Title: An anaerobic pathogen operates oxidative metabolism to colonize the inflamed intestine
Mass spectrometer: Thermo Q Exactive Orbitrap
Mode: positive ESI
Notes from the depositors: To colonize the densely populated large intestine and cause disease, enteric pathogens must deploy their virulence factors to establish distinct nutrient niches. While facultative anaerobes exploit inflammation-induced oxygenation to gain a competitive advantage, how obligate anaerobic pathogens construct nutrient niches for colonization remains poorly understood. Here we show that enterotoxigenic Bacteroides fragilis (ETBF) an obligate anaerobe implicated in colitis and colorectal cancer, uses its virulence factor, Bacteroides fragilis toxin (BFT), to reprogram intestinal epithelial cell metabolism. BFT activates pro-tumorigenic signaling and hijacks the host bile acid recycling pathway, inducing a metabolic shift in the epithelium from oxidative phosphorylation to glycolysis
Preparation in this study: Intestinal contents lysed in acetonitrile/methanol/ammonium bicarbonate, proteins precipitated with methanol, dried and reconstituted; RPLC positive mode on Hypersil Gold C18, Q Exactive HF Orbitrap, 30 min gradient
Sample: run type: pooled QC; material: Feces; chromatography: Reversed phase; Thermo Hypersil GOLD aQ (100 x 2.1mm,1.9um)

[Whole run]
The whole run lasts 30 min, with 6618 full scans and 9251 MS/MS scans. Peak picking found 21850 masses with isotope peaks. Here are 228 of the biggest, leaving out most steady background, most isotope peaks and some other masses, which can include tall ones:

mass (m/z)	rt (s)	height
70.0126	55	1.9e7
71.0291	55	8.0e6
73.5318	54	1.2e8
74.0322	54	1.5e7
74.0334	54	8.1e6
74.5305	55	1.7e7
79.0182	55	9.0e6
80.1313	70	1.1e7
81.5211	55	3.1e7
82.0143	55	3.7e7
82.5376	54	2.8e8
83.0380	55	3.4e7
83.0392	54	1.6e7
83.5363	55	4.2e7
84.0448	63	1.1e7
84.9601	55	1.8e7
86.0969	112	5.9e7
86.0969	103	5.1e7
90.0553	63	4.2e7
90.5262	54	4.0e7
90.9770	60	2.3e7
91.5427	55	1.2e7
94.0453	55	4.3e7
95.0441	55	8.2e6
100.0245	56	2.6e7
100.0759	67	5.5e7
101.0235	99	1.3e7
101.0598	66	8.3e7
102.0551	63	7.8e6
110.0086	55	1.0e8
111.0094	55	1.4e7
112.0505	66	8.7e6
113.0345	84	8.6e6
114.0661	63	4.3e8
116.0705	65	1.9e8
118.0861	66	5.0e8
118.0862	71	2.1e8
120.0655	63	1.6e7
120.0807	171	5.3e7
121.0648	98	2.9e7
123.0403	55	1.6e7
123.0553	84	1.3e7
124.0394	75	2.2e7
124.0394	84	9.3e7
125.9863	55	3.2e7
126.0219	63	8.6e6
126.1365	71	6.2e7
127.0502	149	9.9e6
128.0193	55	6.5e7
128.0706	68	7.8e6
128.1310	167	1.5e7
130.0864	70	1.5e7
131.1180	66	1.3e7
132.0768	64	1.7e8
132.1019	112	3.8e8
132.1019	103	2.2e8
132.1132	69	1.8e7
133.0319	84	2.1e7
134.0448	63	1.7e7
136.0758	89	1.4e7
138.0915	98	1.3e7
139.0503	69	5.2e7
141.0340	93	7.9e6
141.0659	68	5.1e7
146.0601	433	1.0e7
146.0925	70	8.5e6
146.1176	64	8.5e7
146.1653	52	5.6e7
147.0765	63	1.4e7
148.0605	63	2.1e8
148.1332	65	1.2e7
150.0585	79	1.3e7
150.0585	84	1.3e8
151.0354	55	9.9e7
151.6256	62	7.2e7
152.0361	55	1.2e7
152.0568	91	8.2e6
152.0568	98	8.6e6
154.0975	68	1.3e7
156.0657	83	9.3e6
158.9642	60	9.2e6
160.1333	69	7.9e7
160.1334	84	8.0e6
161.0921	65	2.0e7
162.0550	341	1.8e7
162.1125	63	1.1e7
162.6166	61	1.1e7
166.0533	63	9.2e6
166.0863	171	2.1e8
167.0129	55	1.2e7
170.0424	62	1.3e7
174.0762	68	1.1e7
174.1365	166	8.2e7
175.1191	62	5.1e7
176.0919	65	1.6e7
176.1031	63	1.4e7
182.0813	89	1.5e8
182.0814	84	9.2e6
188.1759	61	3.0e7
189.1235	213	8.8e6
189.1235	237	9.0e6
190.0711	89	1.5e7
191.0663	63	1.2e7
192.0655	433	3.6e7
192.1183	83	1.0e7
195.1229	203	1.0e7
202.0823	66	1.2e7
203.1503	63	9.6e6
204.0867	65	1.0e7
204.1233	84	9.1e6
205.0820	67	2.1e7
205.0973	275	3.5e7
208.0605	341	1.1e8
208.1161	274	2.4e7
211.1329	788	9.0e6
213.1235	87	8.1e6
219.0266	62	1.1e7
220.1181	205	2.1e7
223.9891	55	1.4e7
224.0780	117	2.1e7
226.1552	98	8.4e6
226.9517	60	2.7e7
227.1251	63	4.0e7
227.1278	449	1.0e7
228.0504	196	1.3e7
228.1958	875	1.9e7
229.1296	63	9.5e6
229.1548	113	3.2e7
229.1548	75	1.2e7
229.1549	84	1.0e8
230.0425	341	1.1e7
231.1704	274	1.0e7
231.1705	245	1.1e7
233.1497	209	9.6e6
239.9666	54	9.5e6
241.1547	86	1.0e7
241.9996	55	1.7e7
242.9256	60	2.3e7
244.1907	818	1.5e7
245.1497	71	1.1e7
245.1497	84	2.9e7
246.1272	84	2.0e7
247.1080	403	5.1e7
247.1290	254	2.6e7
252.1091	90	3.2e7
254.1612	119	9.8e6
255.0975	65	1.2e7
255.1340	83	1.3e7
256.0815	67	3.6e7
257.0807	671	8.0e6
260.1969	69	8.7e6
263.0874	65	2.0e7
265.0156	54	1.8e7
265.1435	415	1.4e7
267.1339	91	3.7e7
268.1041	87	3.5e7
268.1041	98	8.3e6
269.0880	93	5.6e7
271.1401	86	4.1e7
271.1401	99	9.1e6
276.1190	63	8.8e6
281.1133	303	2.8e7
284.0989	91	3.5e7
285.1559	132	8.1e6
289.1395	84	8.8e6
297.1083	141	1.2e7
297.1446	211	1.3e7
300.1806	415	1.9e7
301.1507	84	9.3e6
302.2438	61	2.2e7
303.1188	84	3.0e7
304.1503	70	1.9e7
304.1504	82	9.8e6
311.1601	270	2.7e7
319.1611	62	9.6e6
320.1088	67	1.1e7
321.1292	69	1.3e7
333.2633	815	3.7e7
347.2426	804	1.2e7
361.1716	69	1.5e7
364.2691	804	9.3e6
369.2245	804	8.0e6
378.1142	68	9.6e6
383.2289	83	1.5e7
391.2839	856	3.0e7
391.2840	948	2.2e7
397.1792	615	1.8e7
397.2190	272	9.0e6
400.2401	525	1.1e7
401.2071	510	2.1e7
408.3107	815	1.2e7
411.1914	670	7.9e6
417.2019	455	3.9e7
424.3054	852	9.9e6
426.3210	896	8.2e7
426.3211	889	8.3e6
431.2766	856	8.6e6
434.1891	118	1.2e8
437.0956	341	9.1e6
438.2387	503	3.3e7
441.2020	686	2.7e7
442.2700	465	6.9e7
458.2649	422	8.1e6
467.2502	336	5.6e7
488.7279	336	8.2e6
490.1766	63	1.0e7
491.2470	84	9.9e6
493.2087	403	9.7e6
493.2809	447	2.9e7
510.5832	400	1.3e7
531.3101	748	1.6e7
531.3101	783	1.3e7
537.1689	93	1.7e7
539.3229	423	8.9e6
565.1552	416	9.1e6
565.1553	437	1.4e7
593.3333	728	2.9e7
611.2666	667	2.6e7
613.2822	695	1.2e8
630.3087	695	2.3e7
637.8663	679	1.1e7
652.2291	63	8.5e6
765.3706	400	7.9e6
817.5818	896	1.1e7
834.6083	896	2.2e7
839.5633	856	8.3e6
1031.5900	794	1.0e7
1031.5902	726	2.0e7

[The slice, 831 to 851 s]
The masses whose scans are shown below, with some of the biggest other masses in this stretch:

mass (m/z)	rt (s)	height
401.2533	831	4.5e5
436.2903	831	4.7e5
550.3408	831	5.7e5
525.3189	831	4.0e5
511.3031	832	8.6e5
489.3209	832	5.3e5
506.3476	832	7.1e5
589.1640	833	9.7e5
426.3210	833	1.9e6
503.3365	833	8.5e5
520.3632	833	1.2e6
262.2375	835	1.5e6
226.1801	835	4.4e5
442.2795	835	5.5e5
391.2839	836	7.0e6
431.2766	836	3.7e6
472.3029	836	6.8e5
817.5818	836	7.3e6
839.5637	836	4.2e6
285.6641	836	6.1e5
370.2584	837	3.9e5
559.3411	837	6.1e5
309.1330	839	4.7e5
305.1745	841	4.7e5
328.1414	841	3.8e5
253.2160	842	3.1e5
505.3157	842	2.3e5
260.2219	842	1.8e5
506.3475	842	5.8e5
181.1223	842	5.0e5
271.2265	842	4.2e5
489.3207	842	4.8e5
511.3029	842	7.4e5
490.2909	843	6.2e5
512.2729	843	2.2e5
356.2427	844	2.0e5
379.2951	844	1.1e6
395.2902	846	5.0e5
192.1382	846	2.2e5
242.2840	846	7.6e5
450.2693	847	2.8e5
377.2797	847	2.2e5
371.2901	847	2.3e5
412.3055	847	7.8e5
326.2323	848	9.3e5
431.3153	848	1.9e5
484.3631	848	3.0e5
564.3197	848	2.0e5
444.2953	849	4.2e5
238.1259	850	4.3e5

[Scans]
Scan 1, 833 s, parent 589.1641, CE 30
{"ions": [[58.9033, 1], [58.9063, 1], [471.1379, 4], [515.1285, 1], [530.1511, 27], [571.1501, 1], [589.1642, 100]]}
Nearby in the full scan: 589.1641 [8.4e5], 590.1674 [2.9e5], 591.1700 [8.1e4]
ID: Ranked ion formulas (unconfirmed): C31H29N2O8S+ 0.47.

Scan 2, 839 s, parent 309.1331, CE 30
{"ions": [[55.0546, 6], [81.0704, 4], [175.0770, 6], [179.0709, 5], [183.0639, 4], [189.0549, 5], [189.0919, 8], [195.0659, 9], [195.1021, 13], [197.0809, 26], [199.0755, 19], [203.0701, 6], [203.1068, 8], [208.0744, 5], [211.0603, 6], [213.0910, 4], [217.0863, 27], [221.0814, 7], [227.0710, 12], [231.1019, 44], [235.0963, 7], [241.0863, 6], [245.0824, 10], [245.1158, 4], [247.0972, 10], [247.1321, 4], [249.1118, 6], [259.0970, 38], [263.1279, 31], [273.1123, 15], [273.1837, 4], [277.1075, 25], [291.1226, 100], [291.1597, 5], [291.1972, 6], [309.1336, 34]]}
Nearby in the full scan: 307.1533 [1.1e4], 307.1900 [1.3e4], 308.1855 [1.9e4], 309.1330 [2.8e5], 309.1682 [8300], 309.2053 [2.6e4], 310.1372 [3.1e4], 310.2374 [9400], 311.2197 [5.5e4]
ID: Likely formula C16H20O6 ([M+H]+, ion C16H21O6+). Class: Prenol lipids.
Peak assignments:
- 309.1336: C16H21O6+ (precursor)
- 291.1226: C16H19O5+
- 277.1075: C15H17O5+
- 273.1123: C16H17O4+
- 263.1279: C15H19O4+
- 259.0970: C15H15O4+
- 249.1118: C14H17O4+
- 247.0972: C14H15O4+
- 241.0863: C15H13O3+
- 235.0963: C13H15O4+
- 231.1019: C14H15O3+
- 227.0710: C14H11O3+
- 221.0814: C12H13O4+
- 217.0863: C13H13O3+
- 213.0910: C14H13O2+
- 211.0603: C10H11O5+
- 203.1068: C13H15O2+
- 203.0701: C12H11O3+
- 199.0755: C13H11O2+
- 197.0809: C10H13O4+
- 195.1021: C11H15O3+
- 195.0659: C10H11O4+
- 189.0919: C12H13O2+
- 189.0549: C11H9O3+
- 179.0709: C10H11O3+
- 55.0546: C4H7+

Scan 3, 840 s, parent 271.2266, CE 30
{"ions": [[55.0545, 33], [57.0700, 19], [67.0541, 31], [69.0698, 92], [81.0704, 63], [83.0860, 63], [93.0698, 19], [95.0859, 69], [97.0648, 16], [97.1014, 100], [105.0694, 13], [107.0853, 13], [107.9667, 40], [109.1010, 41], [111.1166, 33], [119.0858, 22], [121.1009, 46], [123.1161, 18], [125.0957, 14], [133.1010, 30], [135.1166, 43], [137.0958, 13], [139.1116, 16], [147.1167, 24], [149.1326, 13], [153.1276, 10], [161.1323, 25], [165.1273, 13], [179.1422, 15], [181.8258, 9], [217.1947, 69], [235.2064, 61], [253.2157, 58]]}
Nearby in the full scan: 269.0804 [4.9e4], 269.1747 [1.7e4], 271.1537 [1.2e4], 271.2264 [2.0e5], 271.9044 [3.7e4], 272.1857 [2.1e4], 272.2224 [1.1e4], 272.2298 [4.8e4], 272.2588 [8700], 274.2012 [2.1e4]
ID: Composition C16H31O3+; not identified further. Class: Fatty Acyls.
Peak assignments:
- 253.2157: C16H29O2+
- 235.2064: C16H27O+
- 217.1947: C16H25+
- 153.1276: C10H17O+
- 149.1326: C11H17+
- 147.1167: C11H15+
- 139.1116: C9H15O+
- 137.0958: C9H13O+
- 135.1166: C10H15+
- 133.1010: C10H13+
- 125.0957: C8H13O+
- 123.1161: C9H15+
- 121.1009: C9H13+
- 119.0858: C9H11+
- 111.1166: C8H15+
- 109.1010: C8H13+
- 107.0853: C8H11+
- 105.0694: C8H9+
- 97.1014: C7H13+
- 97.0648: C6H9O+
- 95.0859: C7H11+
- 93.0698: C7H9+
- 83.0860: C6H11+
- 81.0704: C6H9+
- 69.0698: C5H9+
- 67.0541: C5H7+
- 57.0700: C4H9+
- 55.0545: C4H7+

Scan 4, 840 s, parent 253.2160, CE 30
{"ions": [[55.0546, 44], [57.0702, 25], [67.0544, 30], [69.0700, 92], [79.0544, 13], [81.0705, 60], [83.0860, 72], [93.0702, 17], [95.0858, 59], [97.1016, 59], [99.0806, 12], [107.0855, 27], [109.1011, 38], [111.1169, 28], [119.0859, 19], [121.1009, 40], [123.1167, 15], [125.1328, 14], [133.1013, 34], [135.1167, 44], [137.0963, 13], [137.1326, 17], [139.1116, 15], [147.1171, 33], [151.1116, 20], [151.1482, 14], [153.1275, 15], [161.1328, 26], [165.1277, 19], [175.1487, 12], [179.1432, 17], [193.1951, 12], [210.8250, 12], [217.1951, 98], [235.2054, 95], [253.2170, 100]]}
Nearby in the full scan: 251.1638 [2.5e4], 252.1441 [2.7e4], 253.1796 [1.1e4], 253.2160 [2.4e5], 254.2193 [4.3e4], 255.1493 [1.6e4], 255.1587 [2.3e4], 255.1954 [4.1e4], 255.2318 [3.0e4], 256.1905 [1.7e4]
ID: Elutes with scan 3, whose fragments include this mass, so it may be a piece broken off in the ion source. Going by this scan only: Composition C16H29O2+; not identified further. Class: Fatty Acyls.
Peak assignments:
- 253.2170: C16H29O2+ (precursor)
- 235.2054: C16H27O+
- 217.1951: C16H25+
- 193.1951: C14H25+
- 179.1432: C12H19O+
- 175.1487: C13H19+
- 165.1277: C11H17O+
- 153.1275: C10H17O+
- 151.1482: C11H19+
- 151.1116: C10H15O+
- 139.1116: C9H15O+
- 137.1326: C10H17+
- 137.0963: C9H13O+
- 135.1167: C10H15+
- 133.1013: C10H13+
- 125.1328: C9H17+
- 123.1167: C9H15+
- 121.1009: C9H13+
- 119.0859: C9H11+
- 111.1169: C8H15+
- 109.1011: C8H13+
- 107.0855: C8H11+
- 99.0806: C6H11O+
- 97.1016: C7H13+
- 95.0858: C7H11+
- 93.0702: C7H9+
- 83.0860: C6H11+
- 81.0705: C6H9+
- 79.0544: C6H7+
- 69.0700: C5H9+
- 67.0544: C5H7+
- 57.0702: C4H9+
- 55.0546: C4H7+

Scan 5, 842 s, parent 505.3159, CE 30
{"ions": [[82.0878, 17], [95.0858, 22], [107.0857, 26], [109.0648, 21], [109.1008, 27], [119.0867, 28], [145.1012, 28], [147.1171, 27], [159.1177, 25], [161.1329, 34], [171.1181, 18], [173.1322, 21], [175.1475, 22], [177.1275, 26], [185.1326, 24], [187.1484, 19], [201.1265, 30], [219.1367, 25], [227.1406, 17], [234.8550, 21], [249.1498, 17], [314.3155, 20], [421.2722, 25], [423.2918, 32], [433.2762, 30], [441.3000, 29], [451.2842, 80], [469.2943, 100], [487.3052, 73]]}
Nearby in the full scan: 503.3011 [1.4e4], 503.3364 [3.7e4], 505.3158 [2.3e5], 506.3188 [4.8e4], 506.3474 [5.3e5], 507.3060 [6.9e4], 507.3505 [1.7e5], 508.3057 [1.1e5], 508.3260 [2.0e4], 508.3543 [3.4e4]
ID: Composition C29H45O7+; not identified further.
Peak assignments:
- 487.3052: C29H43O6+
- 469.2943: C29H41O5+
- 451.2842: C29H39O4+
- 441.3000: C28H41O4+
- 187.1484: C14H19+
- 185.1326: C14H17+
- 177.1275: C12H17O+
- 175.1475: C13H19+
- 173.1322: C13H17+
- 161.1329: C12H17+
- 159.1177: C12H15+
- 147.1171: C11H15+
- 145.1012: C11H13+
- 109.1008: C8H13+
- 109.0648: C7H9O+
- 107.0857: C8H11+
- 95.0858: C7H11+

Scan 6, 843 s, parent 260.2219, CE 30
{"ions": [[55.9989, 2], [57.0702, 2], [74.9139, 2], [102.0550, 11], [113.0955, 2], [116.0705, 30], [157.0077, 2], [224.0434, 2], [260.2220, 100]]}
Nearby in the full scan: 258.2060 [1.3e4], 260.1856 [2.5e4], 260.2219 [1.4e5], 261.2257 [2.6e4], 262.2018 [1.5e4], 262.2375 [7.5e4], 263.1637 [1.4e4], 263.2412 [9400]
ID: Likely formula C14H29NO3 ([M+H]+, ion C14H30NO3+).
Peak assignments:
- 260.2220: C14H30NO3+ (precursor)
- 116.0705: C5H10NO2+
- 113.0955: C7H13O+
- 102.0550: C4H8NO2+
- 57.0702: C4H9+

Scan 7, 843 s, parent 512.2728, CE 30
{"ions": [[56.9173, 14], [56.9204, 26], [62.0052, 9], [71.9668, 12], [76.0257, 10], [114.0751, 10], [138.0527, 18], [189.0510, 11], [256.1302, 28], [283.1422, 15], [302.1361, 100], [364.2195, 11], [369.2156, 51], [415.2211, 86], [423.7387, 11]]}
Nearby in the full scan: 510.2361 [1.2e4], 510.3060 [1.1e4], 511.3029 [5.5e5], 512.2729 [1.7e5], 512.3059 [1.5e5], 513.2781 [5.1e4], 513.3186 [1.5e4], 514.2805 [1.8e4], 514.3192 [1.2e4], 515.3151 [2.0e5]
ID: Likely formula C26H39N3O6 ([M+Na]+, ion C26H39N3NaO6+). Class: Carboxylic acids and derivatives.
Peak assignments:
- 415.2211: C21H32N2NaO5+
- 369.2156: C20H30N2NaO3+
- 302.1361: C15H21NNaO4+
- 283.1422: C15H20N2NaO2+
- 189.0510: C6H9N2O5+
- 138.0527: C5H9NNaO2+

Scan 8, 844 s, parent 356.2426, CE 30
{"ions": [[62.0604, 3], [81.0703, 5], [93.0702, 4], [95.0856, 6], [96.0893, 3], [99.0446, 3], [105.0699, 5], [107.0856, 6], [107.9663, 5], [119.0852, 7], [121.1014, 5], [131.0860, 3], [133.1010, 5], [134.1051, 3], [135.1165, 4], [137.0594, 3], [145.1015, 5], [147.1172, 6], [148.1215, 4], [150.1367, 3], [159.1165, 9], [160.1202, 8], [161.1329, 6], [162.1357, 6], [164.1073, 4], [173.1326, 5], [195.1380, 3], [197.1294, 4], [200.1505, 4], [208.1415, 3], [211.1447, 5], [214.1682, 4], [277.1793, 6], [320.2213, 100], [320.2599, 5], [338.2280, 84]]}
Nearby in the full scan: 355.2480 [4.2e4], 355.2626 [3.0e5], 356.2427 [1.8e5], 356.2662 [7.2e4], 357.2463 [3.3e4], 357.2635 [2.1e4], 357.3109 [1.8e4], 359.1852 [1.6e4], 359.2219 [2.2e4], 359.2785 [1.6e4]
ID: Tentative composition C19H34NO5+.
Peak assignments:
- 320.2213: C19H30NO3+
- 277.1793: C17H25O3+
- 173.1326: C13H17+
- 164.1073: C10H14NO+
- 161.1329: C12H17+
- 159.1165: C12H15+
- 147.1172: C11H15+
- 145.1015: C11H13+
- 135.1165: C10H15+
- 133.1010: C10H13+
- 121.1014: C9H13+
- 119.0852: C9H11+
- 107.0856: C8H11+
- 105.0699: C8H9+
- 95.0856: C7H11+
- 81.0703: C6H9+

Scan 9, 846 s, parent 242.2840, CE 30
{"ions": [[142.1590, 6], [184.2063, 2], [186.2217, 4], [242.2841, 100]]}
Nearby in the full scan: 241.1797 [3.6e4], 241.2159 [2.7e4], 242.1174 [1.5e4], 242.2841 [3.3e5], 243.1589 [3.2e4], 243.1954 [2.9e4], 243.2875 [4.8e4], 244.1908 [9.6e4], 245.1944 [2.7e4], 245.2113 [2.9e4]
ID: Best structure, with high confidence: Tetrabutylammonium, CCCC[N+](CCCC)(CCCC)CCCC (C16H36N, [M]+). Class: Organonitrogen compounds.
Peak assignments:
- 242.2841: C16H36N+ (precursor)
- 186.2217: C12H28N+
- 184.2063: C12H26N+
- 142.1590: C9H20N+
Possible structures for C16H36N [M]+ (probability):
- 0.95 Tetrabutylammonium, CCCC[N+](CCCC)(CCCC)CCCC
- 0.05 other

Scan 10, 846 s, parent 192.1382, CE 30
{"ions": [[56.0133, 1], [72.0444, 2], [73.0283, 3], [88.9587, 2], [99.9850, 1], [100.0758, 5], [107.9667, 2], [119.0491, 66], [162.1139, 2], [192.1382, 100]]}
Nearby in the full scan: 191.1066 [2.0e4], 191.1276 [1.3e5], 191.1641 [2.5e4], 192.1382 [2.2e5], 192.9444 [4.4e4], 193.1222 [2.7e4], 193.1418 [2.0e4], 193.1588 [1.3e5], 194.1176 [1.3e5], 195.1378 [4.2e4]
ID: Composition C12H18NO+; not identified further. Class: Benzene and substituted derivatives.
Peak assignments:
- 192.1382: C12H18NO+ (precursor)
- 119.0491: C8H7O+
- 100.0758: C5H10NO+

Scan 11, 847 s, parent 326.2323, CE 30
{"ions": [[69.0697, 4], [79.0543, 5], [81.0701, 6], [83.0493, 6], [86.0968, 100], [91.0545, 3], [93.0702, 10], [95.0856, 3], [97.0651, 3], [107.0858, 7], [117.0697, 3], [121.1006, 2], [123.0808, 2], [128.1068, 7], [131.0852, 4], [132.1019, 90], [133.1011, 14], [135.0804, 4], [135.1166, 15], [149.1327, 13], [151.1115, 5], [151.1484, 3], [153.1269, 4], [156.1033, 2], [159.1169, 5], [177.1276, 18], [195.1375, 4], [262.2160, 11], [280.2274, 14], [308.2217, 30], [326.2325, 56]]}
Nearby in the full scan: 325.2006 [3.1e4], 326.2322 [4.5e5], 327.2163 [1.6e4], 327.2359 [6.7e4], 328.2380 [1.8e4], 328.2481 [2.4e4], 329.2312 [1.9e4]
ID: Composition C18H32NO4+; not identified further. Class: Carboxylic acids and derivatives.
Peak assignments:
- 326.2325: C18H32NO4+ (precursor)
- 308.2217: C18H30NO3+
- 280.2274: C17H30NO2+
- 262.2160: C17H28NO+
- 177.1276: C12H17O+
- 159.1169: C12H15+
- 151.1115: C10H15O+
- 149.1327: C11H17+
- 135.1166: C10H15+
- 135.0804: C9H11O+
- 133.1011: C10H13+
- 132.1019: C6H14NO2+
- 128.1068: C7H14NO+
- 107.0858: C8H11+
- 93.0702: C7H9+
- 86.0968: C5H12N+
- 83.0493: C5H7O+
- 81.0701: C6H9+
- 79.0543: C6H7+

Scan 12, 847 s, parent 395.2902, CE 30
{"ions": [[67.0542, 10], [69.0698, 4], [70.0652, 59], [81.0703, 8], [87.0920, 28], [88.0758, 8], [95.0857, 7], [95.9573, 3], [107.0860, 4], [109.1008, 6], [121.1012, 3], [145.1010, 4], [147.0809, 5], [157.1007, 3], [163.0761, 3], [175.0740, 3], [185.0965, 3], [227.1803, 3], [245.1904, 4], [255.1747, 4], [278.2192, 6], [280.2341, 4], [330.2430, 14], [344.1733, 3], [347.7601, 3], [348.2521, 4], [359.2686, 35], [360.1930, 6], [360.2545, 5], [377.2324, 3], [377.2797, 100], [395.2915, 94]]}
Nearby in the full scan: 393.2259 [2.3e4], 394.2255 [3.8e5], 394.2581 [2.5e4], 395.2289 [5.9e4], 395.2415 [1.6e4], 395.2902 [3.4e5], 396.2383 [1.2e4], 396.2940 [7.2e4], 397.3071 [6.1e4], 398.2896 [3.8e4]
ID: Composition C22H39N2O4+; not identified further.
Peak assignments:
- 395.2915: C22H39N2O4+ (precursor)
- 377.2797: C22H37N2O3+
- 360.2545: C22H34NO3+
- 359.2686: C22H35N2O2+
- 330.2430: C21H32NO2+
- 245.1904: C17H25O+
- 147.0809: C10H11O+
- 109.1008: C8H13+
- 95.0857: C7H11+
- 88.0758: C4H10NO+
- 87.0920: C4H11N2+
- 81.0703: C6H9+
- 70.0652: C4H8N+
- 69.0698: C5H9+
- 67.0542: C5H7+

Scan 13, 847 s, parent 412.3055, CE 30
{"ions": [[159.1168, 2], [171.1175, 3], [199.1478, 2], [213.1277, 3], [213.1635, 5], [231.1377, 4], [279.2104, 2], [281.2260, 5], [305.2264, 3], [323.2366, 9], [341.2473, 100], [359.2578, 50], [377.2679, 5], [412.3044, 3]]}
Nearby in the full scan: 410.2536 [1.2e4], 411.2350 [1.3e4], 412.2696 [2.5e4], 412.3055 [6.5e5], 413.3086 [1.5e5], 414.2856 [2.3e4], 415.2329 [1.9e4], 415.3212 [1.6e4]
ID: Tentatively Norcholic acid, CC(CC(=O)O)C1CCC2C3C(O)CC4CC(O)CCC4(C)C3CC(O)C12C (C23H38O5, [M+NH4]+). Class: Steroids and steroid derivatives.
Peak assignments:
- 412.3044: C23H42NO5+ (precursor)
- 377.2679: C23H37O4+
- 359.2578: C23H35O3+
- 341.2473: C23H33O2+
- 323.2366: C23H31O+
- 281.2260: C21H29+
- 213.1635: C16H21+
Possible structures for C23H38O5 [M+NH4]+ (probability):
- 0.53 Norcholic acid, CC(CC(=O)O)C1CCC2C3C(O)CC4CC(O)CCC4(C)C3CC(O)C12C
- 0.08 CC(CCC(=O)O)C1CCC2C1C(O)CC1C2C(O)CC2CC(O)CCC21C
- 0.05 CC(CCC(=O)O)C1CCC2C3C(O)CC4CC(O)CCC4C3CC(O)C12C
- 0.04 Noravicholic acid, CC(CC(=O)O)C1C(O)CC2C3C(O)CC4CC(O)CCC4(C)C3CCC21C
- 0.04 CC(CCC(=O)O)C1C(O)CC2C1CCC1C2C(O)CC2CC(O)CCC21C
- 0.26 other

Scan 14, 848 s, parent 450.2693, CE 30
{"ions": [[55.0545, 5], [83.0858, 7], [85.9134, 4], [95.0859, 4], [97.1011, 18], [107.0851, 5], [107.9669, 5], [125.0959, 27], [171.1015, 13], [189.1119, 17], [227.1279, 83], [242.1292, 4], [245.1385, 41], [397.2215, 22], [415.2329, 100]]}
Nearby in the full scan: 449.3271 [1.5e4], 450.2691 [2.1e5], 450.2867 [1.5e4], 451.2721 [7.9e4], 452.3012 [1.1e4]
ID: Tentative composition C21H40NO9+.
Peak assignments:
- 415.2329: C21H35O8+
- 397.2215: C21H33O7+
- 245.1385: C12H21O5+
- 227.1279: C12H19O4+
- 189.1119: C9H17O4+
- 171.1015: C9H15O3+
- 125.0959: C8H13O+
- 107.0851: C8H11+
- 97.1011: C7H13+
- 95.0859: C7H11+
- 83.0858: C6H11+
- 55.0545: C4H7+

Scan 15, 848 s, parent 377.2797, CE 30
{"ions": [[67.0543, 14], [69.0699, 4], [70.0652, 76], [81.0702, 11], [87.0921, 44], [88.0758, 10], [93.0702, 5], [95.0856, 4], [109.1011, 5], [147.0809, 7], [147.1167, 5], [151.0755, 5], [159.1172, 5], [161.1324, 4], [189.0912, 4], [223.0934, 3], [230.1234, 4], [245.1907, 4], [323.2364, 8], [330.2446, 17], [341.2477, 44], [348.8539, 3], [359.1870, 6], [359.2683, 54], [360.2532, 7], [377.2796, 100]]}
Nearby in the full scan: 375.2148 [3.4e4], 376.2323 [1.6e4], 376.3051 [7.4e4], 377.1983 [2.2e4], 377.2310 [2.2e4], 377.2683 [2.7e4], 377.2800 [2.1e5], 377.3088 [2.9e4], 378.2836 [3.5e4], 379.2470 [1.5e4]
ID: Comes out with scan 12, whose fragments include this mass, so it may be a piece formed before the scan. Going by this scan only: Composition C22H37N2O3+; not identified further.
Peak assignments:
- 377.2796: C22H37N2O3+ (precursor)
- 360.2532: C22H34NO3+
- 245.1907: C17H25O+
- 189.0912: C12H13O2+
- 161.1324: C12H17+
- 159.1172: C12H15+
- 151.0755: C9H11O2+
- 147.1167: C11H15+
- 147.0809: C10H11O+
- 109.1011: C8H13+
- 95.0856: C7H11+
- 93.0702: C7H9+
- 88.0758: C4H10NO+
- 87.0921: C4H11N2+
- 81.0702: C6H9+
- 70.0652: C4H8N+
- 69.0699: C5H9+
- 67.0543: C5H7+

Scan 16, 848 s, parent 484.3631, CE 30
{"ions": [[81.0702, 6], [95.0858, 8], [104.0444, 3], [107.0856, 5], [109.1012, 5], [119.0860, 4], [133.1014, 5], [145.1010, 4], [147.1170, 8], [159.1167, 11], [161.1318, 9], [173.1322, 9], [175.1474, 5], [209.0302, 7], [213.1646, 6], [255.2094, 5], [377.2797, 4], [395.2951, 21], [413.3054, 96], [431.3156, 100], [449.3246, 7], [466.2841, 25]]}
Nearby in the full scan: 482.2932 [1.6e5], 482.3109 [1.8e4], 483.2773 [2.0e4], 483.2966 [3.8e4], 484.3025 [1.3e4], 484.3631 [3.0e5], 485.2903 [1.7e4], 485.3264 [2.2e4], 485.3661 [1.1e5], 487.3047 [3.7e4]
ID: Likely formula C27H46O6 ([M+NH4]+, ion C27H50NO6+). Class: Steroids and steroid derivatives. This scan alone may not settle the call.
Peak assignments:
- 431.3156: C27H43O4+
- 413.3054: C27H41O3+
- 395.2951: C27H39O2+
- 213.1646: C16H21+
- 175.1474: C13H19+
- 173.1322: C13H17+
- 161.1318: C12H17+
- 159.1167: C12H15+
- 147.1170: C11H15+
- 145.1010: C11H13+
- 133.1014: C10H13+
- 109.1012: C8H13+
- 107.0856: C8H11+
- 95.0858: C7H11+
- 81.0702: C6H9+
Possible structures for C27H46O6 [M+NH4]+ (probability):
- 0.22 CC(CCC(O)C(C)C(=O)O)C1CCC2C3C(O)CC4CC(O)CCC4(C)C3CC(O)C12C
- 0.12 CC(CCCC(CO)C(=O)O)C1CCC2C3C(O)CC4CC(O)CCC4(C)C3CC(O)C12C
- 0.03 CC(CC(O)CC(C)C1CCC2C3C(O)CC4CC(O)CCC4(C)C3CC(O)C12C)C(=O)O
- 0.03 CC(CCCC(C)C1CCC2C3C(O)CC4CC(O)C(O)CC4(C)C3CC(O)C12C)C(=O)O
- 0.60 other

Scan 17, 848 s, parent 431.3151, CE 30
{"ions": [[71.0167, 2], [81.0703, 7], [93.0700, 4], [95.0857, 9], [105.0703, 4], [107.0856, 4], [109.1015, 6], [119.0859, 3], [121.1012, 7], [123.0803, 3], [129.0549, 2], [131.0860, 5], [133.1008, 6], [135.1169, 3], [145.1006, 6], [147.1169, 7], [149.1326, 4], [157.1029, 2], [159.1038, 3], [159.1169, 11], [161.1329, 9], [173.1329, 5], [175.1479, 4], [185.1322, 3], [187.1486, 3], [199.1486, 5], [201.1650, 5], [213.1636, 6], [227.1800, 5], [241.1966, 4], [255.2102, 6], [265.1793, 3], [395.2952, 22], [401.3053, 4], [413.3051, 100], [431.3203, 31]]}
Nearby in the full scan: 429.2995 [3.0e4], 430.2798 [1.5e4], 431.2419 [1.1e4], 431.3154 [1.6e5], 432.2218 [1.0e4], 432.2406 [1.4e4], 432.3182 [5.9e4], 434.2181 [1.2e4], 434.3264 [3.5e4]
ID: Elutes with scan 16, and together they fit one molecule, C27H46O6, as [M+NH4]+ there and [M+H-2H2O]+ here. The ion is then C27H43O4+.
Peak assignments:
- 431.3203: C27H43O4+ (precursor)
- 413.3051: C27H41O3+
- 401.3053: C26H41O3+
- 395.2952: C27H39O2+
- 255.2102: C19H27+
- 227.1800: C17H23+
- 213.1636: C16H21+
- 199.1486: C15H19+
- 175.1479: C13H19+
- 173.1329: C13H17+
- 161.1329: C12H17+
- 159.1169: C12H15+
- 149.1326: C11H17+
- 147.1169: C11H15+
- 145.1006: C11H13+
- 133.1008: C10H13+
- 131.0860: C10H11+
- 121.1012: C9H13+
- 109.1015: C8H13+
- 107.0856: C8H11+
- 105.0703: C8H9+
- 95.0857: C7H11+
- 81.0703: C6H9+

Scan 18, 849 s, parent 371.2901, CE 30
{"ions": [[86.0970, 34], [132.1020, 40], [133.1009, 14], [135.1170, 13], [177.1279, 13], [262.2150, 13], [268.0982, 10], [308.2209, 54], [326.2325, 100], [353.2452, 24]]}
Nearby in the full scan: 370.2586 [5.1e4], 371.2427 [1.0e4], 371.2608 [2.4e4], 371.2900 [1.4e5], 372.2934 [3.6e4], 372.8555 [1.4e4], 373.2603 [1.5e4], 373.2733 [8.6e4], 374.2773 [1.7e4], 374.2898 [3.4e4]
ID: Losses from the precursor: C2H7N to 326.2325. Fragments with one fitting formula: 135.1170 C10H15+, 133.1009 C10H13+, 132.1020 C6H14NO2+, 86.0970 C5H12N+. Often a marker: 86.0970 (leucine or isoleucine immonium); isomers are possible.

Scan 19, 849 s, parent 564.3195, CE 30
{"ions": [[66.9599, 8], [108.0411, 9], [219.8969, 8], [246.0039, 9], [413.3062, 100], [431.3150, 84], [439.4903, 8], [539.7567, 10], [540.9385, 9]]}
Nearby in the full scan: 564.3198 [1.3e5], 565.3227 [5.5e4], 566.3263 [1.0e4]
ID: Composition C27H50NO9S+; not identified further. This scan alone may not settle the call.

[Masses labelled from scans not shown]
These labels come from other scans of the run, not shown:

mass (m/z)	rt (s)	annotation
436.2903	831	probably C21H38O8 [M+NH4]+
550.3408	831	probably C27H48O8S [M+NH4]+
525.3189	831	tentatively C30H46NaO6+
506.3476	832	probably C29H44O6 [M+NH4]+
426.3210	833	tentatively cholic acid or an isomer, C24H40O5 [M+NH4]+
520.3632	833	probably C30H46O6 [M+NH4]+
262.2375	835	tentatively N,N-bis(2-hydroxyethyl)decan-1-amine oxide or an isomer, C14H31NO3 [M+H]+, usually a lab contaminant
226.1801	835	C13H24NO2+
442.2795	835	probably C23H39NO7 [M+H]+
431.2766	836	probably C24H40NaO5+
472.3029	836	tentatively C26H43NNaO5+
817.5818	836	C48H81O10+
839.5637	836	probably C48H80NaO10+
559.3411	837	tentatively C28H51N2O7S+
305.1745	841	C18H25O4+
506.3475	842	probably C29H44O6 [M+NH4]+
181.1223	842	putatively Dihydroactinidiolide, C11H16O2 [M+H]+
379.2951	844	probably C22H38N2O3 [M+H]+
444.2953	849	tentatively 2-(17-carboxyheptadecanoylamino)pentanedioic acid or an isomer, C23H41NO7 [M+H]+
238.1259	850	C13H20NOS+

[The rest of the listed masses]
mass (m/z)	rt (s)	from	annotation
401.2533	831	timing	probably [M+H-H2O]+ of the molecule that gives 436.2903 (C21H38O8)
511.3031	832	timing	probably [M+Na]+ of the molecule that gives 506.3476 (C29H44O6)
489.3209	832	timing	probably [M+H]+ of the molecule that gives 506.3476 (C29H44O6)
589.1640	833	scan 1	unknown
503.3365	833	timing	probably [M+H]+ of the molecule that gives 520.3632 (C30H46O6)
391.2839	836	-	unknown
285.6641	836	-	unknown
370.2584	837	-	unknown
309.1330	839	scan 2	probably C16H20O6 [M+H]+
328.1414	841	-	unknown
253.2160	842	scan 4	C16H29O2+
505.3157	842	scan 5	C29H45O7+
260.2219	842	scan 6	probably C14H29NO3 [M+H]+
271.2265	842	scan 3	C16H31O3+
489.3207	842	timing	probably [M+H]+ of the molecule that gives 506.3475 (C29H44O6)
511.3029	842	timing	probably [M+Na]+ of the molecule that gives 506.3475 (C29H44O6)
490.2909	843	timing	probably [M+H]+ of the molecule that gives 512.2729 (C26H39N3O6)
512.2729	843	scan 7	probably C26H39N3O6 [M+Na]+
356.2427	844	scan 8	tentatively C19H34NO5+
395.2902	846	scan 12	C22H39N2O4+
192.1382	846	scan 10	C12H18NO+
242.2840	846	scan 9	Tetrabutylammonium, C16H36N [M]+, usually a lab contaminant
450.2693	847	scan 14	tentatively C21H40NO9+
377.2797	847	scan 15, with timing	C22H37N2O3+, probably an in-source fragment of the molecule that gives 395.2902 (C22H39N2O4+)
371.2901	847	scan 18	unknown
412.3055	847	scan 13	tentatively Norcholic acid, C23H38O5 [M+NH4]+
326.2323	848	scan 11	C18H32NO4+
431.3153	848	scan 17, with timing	probably [M+H-2H2O]+ of the molecule that gives 484.3631 (C27H46O6)
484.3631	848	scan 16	probably C27H46O6 [M+NH4]+
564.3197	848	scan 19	probably C27H50NO9S+

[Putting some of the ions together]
- At 831 s, 2 masses probably come from one molecule, C21H38O8: 436.2903 [M+NH4]+ and 401.2533 [M+H-H2O]+.
- At 832 s, 3 masses probably come from one molecule, C29H44O6: 506.3476 [M+NH4]+, 489.3209 [M+H]+ and 511.3031 [M+Na]+.
- At 833 s, 2 masses probably come from one molecule, C30H46O6: 520.3632 [M+NH4]+ and 503.3365 [M+H]+.
- At 842 s, 3 masses probably come from one molecule, C29H44O6: 506.3475 [M+NH4]+, 489.3207 [M+H]+ and 511.3029 [M+Na]+.
- At 843 s, 2 masses probably come from one molecule, C26H39N3O6: 512.2729 [M+Na]+ and 490.2909 [M+H]+.
- At 848 s, 2 masses probably come from one molecule, C27H46O6: 484.3631 [M+NH4]+ and 431.3153 [M+H-2H2O]+.